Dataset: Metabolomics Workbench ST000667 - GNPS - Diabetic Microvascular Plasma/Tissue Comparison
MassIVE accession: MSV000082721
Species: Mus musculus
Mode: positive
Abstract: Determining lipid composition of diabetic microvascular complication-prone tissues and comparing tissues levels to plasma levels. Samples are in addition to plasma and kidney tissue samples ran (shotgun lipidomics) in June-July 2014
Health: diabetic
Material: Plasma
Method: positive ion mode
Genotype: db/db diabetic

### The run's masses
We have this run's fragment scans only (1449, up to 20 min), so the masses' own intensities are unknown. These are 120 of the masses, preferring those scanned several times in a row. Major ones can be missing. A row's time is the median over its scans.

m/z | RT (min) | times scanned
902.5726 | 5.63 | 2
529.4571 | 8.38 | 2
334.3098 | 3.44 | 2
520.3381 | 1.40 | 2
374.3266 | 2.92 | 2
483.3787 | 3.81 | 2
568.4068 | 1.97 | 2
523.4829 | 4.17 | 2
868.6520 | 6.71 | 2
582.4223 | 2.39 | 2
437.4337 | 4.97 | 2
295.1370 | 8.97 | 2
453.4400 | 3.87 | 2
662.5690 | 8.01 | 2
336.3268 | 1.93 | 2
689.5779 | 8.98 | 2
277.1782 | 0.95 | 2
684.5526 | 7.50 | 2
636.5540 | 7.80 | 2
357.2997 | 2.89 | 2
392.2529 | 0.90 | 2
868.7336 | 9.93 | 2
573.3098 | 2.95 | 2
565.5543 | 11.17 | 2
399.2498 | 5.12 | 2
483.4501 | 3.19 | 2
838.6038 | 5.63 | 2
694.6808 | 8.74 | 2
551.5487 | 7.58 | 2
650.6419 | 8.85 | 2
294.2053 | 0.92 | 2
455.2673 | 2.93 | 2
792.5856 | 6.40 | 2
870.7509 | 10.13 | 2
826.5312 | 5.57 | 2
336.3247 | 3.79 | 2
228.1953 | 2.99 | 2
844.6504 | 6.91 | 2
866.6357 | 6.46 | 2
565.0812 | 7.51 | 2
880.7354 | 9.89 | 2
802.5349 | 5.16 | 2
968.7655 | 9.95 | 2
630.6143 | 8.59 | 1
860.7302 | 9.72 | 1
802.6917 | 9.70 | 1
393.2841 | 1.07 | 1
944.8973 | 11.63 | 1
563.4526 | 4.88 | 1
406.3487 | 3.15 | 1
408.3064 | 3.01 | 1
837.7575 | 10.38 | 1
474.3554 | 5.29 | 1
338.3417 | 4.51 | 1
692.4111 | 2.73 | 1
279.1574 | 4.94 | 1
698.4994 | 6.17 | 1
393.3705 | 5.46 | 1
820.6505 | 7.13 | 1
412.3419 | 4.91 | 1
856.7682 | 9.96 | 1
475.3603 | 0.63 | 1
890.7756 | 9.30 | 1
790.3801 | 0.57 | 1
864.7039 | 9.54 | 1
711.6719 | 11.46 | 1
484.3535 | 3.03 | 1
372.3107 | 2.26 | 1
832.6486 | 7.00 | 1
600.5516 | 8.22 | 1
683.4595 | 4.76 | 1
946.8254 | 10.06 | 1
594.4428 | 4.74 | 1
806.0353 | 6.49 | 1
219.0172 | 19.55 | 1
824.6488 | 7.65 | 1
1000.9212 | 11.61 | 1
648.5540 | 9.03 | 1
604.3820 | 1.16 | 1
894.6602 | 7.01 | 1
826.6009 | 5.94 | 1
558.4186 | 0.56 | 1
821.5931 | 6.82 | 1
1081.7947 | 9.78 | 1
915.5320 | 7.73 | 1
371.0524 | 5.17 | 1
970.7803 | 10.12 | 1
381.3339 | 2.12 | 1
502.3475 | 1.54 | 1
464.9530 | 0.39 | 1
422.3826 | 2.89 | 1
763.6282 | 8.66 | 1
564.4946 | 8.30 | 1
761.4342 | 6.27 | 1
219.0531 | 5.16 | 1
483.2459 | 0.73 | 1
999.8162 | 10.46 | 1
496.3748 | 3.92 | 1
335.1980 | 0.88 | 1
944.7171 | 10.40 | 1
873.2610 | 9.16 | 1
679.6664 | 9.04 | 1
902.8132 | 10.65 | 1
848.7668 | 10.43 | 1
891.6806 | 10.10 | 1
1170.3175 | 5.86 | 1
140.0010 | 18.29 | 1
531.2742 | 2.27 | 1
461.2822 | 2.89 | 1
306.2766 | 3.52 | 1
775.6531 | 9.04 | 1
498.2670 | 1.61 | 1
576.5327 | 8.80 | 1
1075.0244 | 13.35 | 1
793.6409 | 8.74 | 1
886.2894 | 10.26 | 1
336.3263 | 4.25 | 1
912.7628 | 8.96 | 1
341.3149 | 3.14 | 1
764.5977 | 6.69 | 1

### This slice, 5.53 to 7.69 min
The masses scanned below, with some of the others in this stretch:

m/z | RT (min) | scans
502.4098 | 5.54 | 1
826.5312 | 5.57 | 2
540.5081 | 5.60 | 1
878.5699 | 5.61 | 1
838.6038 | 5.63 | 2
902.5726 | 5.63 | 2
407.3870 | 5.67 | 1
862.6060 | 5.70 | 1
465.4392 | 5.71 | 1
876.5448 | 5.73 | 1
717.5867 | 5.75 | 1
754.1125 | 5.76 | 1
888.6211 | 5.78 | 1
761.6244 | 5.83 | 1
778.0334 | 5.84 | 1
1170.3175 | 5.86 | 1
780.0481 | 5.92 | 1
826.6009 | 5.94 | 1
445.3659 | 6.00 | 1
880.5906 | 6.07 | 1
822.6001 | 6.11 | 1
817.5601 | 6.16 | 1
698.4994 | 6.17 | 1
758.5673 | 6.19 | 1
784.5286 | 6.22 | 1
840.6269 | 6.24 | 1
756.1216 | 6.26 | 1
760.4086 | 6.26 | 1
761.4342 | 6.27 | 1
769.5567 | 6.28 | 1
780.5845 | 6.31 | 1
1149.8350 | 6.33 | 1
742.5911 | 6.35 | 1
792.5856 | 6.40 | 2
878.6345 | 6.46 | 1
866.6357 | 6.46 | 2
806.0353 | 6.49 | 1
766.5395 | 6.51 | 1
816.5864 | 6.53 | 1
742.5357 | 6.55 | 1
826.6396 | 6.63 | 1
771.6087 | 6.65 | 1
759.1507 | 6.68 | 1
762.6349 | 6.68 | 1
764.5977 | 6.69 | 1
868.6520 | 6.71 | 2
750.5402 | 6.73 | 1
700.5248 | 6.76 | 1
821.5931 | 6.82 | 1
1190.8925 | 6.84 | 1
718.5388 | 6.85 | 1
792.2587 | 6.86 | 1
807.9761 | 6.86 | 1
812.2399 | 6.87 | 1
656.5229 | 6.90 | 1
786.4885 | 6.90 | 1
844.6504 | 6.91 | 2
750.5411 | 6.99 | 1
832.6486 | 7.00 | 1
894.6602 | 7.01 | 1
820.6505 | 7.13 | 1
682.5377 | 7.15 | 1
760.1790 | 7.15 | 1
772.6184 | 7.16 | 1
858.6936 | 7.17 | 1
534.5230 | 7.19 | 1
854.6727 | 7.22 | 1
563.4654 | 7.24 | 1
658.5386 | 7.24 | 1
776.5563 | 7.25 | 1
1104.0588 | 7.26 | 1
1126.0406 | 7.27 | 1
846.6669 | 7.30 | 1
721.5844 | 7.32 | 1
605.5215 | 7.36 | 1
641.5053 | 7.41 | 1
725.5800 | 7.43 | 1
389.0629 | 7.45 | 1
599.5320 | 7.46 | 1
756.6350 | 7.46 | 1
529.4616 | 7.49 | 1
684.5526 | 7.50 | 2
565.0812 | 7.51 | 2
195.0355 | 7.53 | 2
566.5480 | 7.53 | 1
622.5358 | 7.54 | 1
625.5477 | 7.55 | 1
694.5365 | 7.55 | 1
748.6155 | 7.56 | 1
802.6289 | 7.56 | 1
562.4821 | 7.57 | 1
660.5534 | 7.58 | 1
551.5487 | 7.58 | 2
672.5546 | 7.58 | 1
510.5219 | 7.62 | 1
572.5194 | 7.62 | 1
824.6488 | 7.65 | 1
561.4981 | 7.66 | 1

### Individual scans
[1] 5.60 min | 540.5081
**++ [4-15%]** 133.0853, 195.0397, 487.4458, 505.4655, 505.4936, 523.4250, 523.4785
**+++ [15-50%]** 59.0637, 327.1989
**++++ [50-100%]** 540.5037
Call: Unassigned.

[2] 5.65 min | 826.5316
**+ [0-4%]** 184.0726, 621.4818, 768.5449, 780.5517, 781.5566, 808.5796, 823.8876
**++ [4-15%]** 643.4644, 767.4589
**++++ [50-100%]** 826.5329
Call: C46H78NNaO8P+; most likely C46H78NO8P as [M+Na]+. No structure assigned. Likely class: Glycerophospholipids.
Assigned peaks:
826.5329 = C46H78NNaO8P+ precursor
767.4589 = C43H69NaO8P+ (C3H9N lost)

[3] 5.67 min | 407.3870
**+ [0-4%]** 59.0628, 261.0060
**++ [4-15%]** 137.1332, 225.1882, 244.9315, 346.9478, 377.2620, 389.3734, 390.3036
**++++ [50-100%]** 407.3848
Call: By mass alone: 137.1332 C10H17+.

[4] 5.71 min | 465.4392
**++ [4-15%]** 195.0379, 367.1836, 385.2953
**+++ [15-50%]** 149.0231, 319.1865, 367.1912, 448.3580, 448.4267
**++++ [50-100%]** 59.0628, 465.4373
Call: Unknown.

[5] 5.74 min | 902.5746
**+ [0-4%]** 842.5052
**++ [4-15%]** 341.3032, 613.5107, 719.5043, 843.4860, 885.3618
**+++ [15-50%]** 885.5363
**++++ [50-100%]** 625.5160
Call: phosphatidylinositol; PI 38:5; C47H81O13P; [M+NH4]+.
Assigned peaks:
341.3032 = C21H41O3+

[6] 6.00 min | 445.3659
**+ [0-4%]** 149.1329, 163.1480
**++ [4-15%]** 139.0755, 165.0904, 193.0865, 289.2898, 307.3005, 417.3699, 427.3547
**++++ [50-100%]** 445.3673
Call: Composition C29H49O3+; not identified further.
Assigned peaks:
445.3673 = C29H49O3+ precursor
427.3547 = C29H47O2+ (H2O lost)
417.3699 = C28H49O2+ (CO lost)
307.3005 = C21H39O+
289.2898 = C21H37+
193.0865 = C11H13O3+
165.0904 = C10H13O2+
163.1480 = C12H19+
149.1329 = C11H17+
139.0755 = C8H11O2+

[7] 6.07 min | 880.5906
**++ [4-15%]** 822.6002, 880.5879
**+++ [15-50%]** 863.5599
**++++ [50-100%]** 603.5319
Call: C45H87NO13P+; most likely C45H83O13P as [M+NH4]+. No structure assigned. Likely class: Glycerophospholipids.
Assigned peaks:
880.5879 = C45H87NO13P+ precursor
863.5599 = C45H84O13P+ (NH3 lost)
603.5319 = C39H71O4+

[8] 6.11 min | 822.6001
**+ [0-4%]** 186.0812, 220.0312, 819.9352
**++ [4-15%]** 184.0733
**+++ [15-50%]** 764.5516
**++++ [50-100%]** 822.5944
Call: Precursor ion composition C47H85NO8P+; no structure assigned.
Assigned peaks:
822.5944 = C47H85NO8P+ precursor
184.0733 = C5H15NO4P+

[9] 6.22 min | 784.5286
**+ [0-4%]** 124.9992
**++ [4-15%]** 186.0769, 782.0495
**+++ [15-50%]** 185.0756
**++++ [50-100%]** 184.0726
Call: Tentatively the lipid PC 34:6;O (C42H72NO9P, [M+NH4]+). What was isolated is the M+1 isotope of that ion.

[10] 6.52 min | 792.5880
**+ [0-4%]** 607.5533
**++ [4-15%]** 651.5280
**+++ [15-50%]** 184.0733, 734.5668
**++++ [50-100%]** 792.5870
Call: Level 3: PC O-38:6 | C46H82NO7P | [M+H]+.
Assigned peaks:
792.5870 = C46H83NO7P+ precursor
184.0733 = C5H15NO4P+

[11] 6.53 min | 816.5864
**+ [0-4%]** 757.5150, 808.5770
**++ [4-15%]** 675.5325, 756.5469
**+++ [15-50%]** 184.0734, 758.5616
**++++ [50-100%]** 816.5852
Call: C48H83NO7P+; most likely C48H82NO7P as [M+H]+. No structure assigned. Likely class: Glycerophospholipids.
Assigned peaks:
816.5852 = C48H83NO7P+ precursor
758.5616 = C46H79O6P+•
756.5469 = C46H77O6P+•
184.0734 = C5H15NO4P+

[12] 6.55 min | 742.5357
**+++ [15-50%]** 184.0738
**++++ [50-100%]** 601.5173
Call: Composition C41H77NO8P+; not identified further. Likely class: Glycerophospholipids.
Assigned peaks:
601.5173 = C39H69O4+
184.0738 = C5H15NO4P+

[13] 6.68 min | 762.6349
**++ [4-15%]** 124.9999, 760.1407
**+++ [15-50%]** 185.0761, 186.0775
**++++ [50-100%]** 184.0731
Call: ether phosphatidylcholine; PC O-35:0; C43H88NO7P; [M+H]+.
Assigned peaks:
184.0731 = C5H15NO4P+
124.9999 = C2H6O4P+

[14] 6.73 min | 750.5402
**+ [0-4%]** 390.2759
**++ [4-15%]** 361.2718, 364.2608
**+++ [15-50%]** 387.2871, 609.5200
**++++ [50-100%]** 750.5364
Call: Formula only (level 4): C43H76NO7P, [M+H]+.
Assigned peaks:
750.5364 = C43H77NO7P+ precursor
390.2759 = C20H41NO4P+
387.2871 = C25H39O3+
364.2608 = C18H39NO4P+
361.2718 = C23H37O3+

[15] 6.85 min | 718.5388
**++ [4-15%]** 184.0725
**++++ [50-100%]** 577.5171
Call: Composition C39H77NO8P+; not identified further. Likely class: Glycerophospholipids.
Assigned peaks:
577.5171 = C37H69O4+
184.0725 = C5H15NO4P+

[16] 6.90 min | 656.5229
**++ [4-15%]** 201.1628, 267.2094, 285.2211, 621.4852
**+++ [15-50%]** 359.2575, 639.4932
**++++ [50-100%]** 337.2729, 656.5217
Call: Fragments are those of a diacylglycerol. Mass fits DG 18:2_20:5, C41H66O5, as [M+NH4]+.
Assigned peaks:
656.5217 = C41H70NO5+ precursor
621.4852 = C41H65O4+ (H2O + NH3 lost)
359.2575 = C23H35O3+
337.2729 = C21H37O3+
285.2211 = C20H29O+
267.2094 = C20H27+
201.1628 = C15H21+

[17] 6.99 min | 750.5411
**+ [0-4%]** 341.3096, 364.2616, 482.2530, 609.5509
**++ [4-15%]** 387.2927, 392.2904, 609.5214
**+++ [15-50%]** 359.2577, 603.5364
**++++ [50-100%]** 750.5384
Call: Tentatively the lipid PE O-38:6 (C43H76NO7P, [M+H]+).
Assigned peaks:
750.5384 = C43H77NO7P+ precursor
603.5364 = C39H71O4+
392.2904 = C20H43NO4P+
387.2927 = C28H37N+•
359.2577 = C23H35O3+

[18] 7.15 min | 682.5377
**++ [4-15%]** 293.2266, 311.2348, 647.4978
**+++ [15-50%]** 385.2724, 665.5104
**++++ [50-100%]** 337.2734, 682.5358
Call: The fragments point to diacylglycerol: DG 18:2_22:6, C43H68O5, [M+NH4]+. Chain lengths come from the fragments; sn-positions and double-bond positions are open.
Assigned peaks:
682.5358 = C43H72NO5+ precursor
665.5104 = C43H69O5+ (NH3 lost)
385.2724 = C25H37O3+
337.2734 = C21H37O3+
293.2266 = C22H29+

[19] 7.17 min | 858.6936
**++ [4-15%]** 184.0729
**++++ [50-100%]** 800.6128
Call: Best ion formula, uncertain: C49H97NO8P+.
Assigned peaks:
800.6128 = C45H87NO8P+ (C4H10 lost)
184.0729 = C5H15NO4P+

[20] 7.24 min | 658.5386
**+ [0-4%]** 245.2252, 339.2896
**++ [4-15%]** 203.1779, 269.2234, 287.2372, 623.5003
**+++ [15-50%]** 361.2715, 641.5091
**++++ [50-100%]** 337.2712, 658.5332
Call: Best formula C39H73NO5 as [M+Na]+; not identified further.
Assigned peaks:
658.5332 = C39H73NNaO5+ precursor
641.5091 = C39H70NaO5+ (NH3 lost)
337.2712 = C19H38NaO3+
287.2372 = C20H31O+

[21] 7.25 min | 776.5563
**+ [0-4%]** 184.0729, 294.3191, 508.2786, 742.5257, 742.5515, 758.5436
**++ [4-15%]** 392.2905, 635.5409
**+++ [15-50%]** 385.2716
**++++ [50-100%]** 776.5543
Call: Composition C45H79NO7P+; not identified further. Likely class: Glycerophospholipids.
Assigned peaks:
776.5543 = C45H79NO7P+ precursor
758.5436 = C45H77NO6P+ (H2O lost)
742.5257 = C45H75O6P+•
635.5409 = C43H71O3+
392.2905 = C20H43NO4P+
184.0729 = C5H15NO4P+

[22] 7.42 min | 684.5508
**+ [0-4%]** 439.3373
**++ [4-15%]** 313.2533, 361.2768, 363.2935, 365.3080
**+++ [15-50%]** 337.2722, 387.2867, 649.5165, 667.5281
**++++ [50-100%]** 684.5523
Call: Composition C43H74NO5+; not identified further. Likely class: Glycerolipids.
Assigned peaks:
684.5523 = C43H74NO5+ precursor
667.5281 = C43H71O5+ (NH3 lost)
649.5165 = C43H69O4+ (H2O + NH3 lost)
387.2867 = C25H39O3+
365.3080 = C26H39N+•
363.2935 = C26H37N+•
337.2722 = C21H37O3+
313.2533 = C22H33O+

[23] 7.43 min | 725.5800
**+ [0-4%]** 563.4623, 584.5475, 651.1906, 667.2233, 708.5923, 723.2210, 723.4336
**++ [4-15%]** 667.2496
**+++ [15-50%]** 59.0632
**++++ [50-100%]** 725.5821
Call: Composition C45H77N2O5+; not identified further. This ion alone may not settle the call.

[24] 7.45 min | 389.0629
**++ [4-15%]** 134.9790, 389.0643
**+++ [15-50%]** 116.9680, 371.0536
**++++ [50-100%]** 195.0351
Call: Possibly a dimer of the ion at 195.0351. Losses from the precursor: H2O to 371.0536.

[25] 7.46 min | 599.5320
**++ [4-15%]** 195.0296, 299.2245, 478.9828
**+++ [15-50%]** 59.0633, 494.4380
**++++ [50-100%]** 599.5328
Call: Best ion formula, uncertain: C35H71N2O5+. This ion alone may not settle the call.

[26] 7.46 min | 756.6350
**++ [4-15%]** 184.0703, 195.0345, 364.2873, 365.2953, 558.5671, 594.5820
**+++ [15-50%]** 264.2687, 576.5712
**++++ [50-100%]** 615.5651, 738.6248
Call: C44H86NO8+; most likely C44H85NO8 as [M+H]+. No structure assigned. Likely class: Sphingolipids.
Assigned peaks:
738.6248 = C44H84NO7+ (H2O lost)
594.5820 = C38H76NO3+
576.5712 = C38H74NO2+
264.2687 = C18H34N+

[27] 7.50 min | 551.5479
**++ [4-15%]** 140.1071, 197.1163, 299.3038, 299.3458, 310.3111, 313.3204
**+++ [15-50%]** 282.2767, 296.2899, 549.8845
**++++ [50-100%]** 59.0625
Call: Best ion formula, uncertain: C35H71N2O2+.

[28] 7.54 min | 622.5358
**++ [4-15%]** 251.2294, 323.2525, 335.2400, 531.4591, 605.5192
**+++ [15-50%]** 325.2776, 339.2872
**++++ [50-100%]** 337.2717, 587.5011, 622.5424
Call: Composition C38H72NO5+; not identified further. Likely class: Glycerolipids.
Assigned peaks:
622.5424 = C38H72NO5+ precursor
587.5011 = C38H67O4+ (H2O + NH3 lost)
339.2872 = C21H39O3+
337.2717 = C21H37O3+
325.2776 = C23H35N+•

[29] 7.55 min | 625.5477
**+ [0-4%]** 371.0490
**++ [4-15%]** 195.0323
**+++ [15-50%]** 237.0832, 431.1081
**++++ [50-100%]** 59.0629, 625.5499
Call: Composition C37H73N2O5+; not identified further. This ion alone may not settle the call.

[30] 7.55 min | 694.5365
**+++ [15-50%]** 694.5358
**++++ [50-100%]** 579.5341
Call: Best ion formula, uncertain: C42H73NNaO5+. This ion alone may not settle the call.
Assigned peaks:
694.5358 = C42H73NNaO5+ precursor
579.5341 = C37H71O4+

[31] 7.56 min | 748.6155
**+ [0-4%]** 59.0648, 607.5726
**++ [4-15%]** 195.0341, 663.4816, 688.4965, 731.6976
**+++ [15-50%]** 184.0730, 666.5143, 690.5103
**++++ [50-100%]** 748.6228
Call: ether phosphatidylcholine; PC O-34:0; C42H86NO7P; [M+H]+. Only the total of carbons and double bonds is known.
Assigned peaks:
748.6228 = C42H87NO7P+ precursor
184.0730 = C5H15NO4P+

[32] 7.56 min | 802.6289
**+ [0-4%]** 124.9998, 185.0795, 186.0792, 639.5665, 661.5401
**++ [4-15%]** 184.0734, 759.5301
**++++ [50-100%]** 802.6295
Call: [M+H]+ of PC 37:1, C45H88NO8P (rule-based lipid annotation). Only the total of carbons and double bonds is known.
Assigned peaks:
802.6295 = C45H89NO8P+ precursor
184.0734 = C5H15NO4P+
124.9998 = C2H6O4P+

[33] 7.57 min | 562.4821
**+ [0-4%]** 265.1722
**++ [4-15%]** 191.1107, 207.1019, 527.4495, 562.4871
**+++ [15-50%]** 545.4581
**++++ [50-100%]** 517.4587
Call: Losses from the precursor: NH3 to 545.4581. Ranked ion formulas (unconfirmed): C35H64NO4+, score 0.87. The first would be C35H60O4 as [M+NH4]+. Under C35H64NO4+: assigned ions: 545.4581 C35H61O4+, 527.4495 C35H59O3+, 517.4587 C34H61O3+, 207.1019 C12H15O3+.

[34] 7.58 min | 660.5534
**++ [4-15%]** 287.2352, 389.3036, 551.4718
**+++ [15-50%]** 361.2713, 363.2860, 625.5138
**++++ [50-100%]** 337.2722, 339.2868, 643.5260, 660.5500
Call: C39H75NNaO5+ fits the precursor's mass; [M+Na]+ of C39H75NO5. Structure not assigned.
Assigned peaks:
660.5500 = C39H75NNaO5+ precursor
643.5260 = C39H72NaO5+ (NH3 lost)
389.3036 = C23H42NaO3+
363.2860 = C21H40NaO3+
339.2868 = C19H40NaO3+

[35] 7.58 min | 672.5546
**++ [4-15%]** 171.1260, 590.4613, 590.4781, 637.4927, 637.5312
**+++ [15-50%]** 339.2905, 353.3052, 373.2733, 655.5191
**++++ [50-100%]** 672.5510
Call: Best ion formula, uncertain: C42H74NO5+.
Assigned peaks:
672.5510 = C42H74NO5+ precursor
590.4781 = C36H64NO5+ (C6H10 lost)
373.2733 = C24H37O3+
353.3052 = C22H41O3+
339.2905 = C21H39O3+

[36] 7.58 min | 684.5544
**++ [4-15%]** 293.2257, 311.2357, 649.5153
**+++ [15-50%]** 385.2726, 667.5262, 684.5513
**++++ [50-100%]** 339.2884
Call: Level 3: DG 18:1_22:6 | C43H70O5 | [M+NH4]+. Double-bond positions are not determined.
Assigned peaks:
684.5513 = C43H74NO5+ precursor
667.5262 = C43H71O5+ (NH3 lost)
649.5153 = C43H69O4+ (H2O + NH3 lost)
385.2726 = C25H37O3+
339.2884 = C21H39O3+
311.2357 = C22H31O+
293.2257 = C22H29+

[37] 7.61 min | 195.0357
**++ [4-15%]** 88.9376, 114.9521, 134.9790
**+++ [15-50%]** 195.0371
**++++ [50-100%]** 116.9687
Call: Composition C13H8P+; not identified further. May be an in-source fragment. Much of the strong signal is not assigned to this ion.

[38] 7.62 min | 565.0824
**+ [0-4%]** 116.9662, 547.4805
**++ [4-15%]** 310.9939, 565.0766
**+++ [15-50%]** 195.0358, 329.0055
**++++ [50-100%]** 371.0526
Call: Ranked ion formulas (unconfirmed): C19H28NaO14P2+, score 0.13.

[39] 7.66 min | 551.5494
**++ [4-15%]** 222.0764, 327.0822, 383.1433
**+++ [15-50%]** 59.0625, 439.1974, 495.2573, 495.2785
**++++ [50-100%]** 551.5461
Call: Best ion formula, uncertain: C35H71N2O2+. This ion alone may not settle the call.

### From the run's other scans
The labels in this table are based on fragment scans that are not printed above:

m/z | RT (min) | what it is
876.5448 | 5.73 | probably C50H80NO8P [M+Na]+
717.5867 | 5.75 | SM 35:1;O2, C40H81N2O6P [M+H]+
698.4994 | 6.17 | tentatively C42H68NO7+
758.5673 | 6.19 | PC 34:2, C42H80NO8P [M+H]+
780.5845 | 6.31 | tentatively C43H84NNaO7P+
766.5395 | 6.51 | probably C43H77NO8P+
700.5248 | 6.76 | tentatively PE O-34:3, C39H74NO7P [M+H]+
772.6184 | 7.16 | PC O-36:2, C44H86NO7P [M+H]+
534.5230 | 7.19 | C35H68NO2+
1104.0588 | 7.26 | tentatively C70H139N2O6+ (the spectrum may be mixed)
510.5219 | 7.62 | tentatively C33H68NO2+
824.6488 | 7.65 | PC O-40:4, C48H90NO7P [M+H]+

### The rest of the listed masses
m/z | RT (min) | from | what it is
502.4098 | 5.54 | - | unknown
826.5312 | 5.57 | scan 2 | probably C46H78NO8P [M+Na]+
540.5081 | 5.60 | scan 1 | unknown
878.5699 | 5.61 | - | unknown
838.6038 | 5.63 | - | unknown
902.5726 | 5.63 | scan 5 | PI 38:5, C47H81O13P [M+NH4]+
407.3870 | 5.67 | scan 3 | unknown
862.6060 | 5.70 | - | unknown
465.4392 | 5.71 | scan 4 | unknown
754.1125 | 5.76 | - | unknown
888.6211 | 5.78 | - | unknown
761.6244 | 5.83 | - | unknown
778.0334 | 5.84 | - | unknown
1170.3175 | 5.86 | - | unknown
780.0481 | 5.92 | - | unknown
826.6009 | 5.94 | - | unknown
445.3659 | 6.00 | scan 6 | C29H49O3+
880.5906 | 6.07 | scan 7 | probably C45H83O13P [M+NH4]+
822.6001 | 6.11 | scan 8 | C47H85NO8P+
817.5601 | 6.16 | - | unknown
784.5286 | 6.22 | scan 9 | perhaps an isotope peak of C42H76N2O9P+
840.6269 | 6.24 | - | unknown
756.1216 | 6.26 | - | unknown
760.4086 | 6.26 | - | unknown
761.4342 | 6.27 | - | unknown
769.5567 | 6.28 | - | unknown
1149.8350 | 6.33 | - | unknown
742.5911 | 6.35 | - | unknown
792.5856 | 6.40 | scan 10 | PC O-38:6, C46H82NO7P [M+H]+
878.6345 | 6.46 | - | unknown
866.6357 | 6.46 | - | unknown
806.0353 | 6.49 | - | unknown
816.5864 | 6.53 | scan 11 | probably C48H82NO7P [M+H]+
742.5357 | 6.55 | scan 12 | C41H77NO8P+
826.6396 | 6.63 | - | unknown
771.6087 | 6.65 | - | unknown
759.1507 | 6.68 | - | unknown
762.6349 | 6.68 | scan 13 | PC O-35:0, C43H88NO7P [M+H]+
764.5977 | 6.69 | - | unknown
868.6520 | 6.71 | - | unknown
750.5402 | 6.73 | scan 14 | probably C43H76NO7P [M+H]+
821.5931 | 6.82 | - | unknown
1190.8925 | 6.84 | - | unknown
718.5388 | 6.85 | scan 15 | C39H77NO8P+
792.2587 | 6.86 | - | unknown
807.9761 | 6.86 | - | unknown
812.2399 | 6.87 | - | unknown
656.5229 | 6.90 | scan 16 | DG 18:2_20:5, C41H66O5 [M+NH4]+
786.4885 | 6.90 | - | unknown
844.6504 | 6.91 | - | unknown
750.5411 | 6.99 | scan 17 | tentatively PE O-38:6, C43H76NO7P [M+H]+
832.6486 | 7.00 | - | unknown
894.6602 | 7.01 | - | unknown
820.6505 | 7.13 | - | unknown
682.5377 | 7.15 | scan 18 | DG 18:2_22:6, C43H68O5 [M+NH4]+
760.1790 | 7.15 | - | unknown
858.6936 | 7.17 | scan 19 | tentatively C49H97NO8P+
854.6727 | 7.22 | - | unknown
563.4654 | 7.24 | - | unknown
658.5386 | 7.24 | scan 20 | probably C39H73NO5 [M+Na]+
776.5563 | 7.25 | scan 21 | C45H79NO7P+
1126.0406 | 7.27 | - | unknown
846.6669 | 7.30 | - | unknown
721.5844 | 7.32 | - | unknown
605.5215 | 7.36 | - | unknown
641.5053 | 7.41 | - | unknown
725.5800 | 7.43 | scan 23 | probably C45H77N2O5+
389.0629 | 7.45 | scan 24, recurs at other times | unknown (perhaps background, or a peak's tail)
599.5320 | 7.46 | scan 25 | tentatively C35H71N2O5+
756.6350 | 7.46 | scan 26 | probably C44H85NO8 [M+H]+
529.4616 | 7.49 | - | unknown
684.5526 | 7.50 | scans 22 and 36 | DG 18:1_22:6, C43H70O5 [M+NH4]+
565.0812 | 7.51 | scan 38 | unknown
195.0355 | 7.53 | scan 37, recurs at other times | probably C13H8P+ (the spectrum may be mixed) (perhaps background, or a peak's tail)
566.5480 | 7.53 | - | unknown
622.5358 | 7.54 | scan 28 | C38H72NO5+
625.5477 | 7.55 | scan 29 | probably C37H73N2O5+
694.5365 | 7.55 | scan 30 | tentatively C42H73NNaO5+
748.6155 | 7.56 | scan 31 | PC O-34:0, C42H86NO7P [M+H]+
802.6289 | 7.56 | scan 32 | PC 37:1, C45H88NO8P [M+H]+
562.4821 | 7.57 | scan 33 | unknown
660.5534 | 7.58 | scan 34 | probably C39H75NO5 [M+Na]+
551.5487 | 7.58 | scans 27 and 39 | tentatively C35H71N2O2+
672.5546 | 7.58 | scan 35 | tentatively C42H74NO5+
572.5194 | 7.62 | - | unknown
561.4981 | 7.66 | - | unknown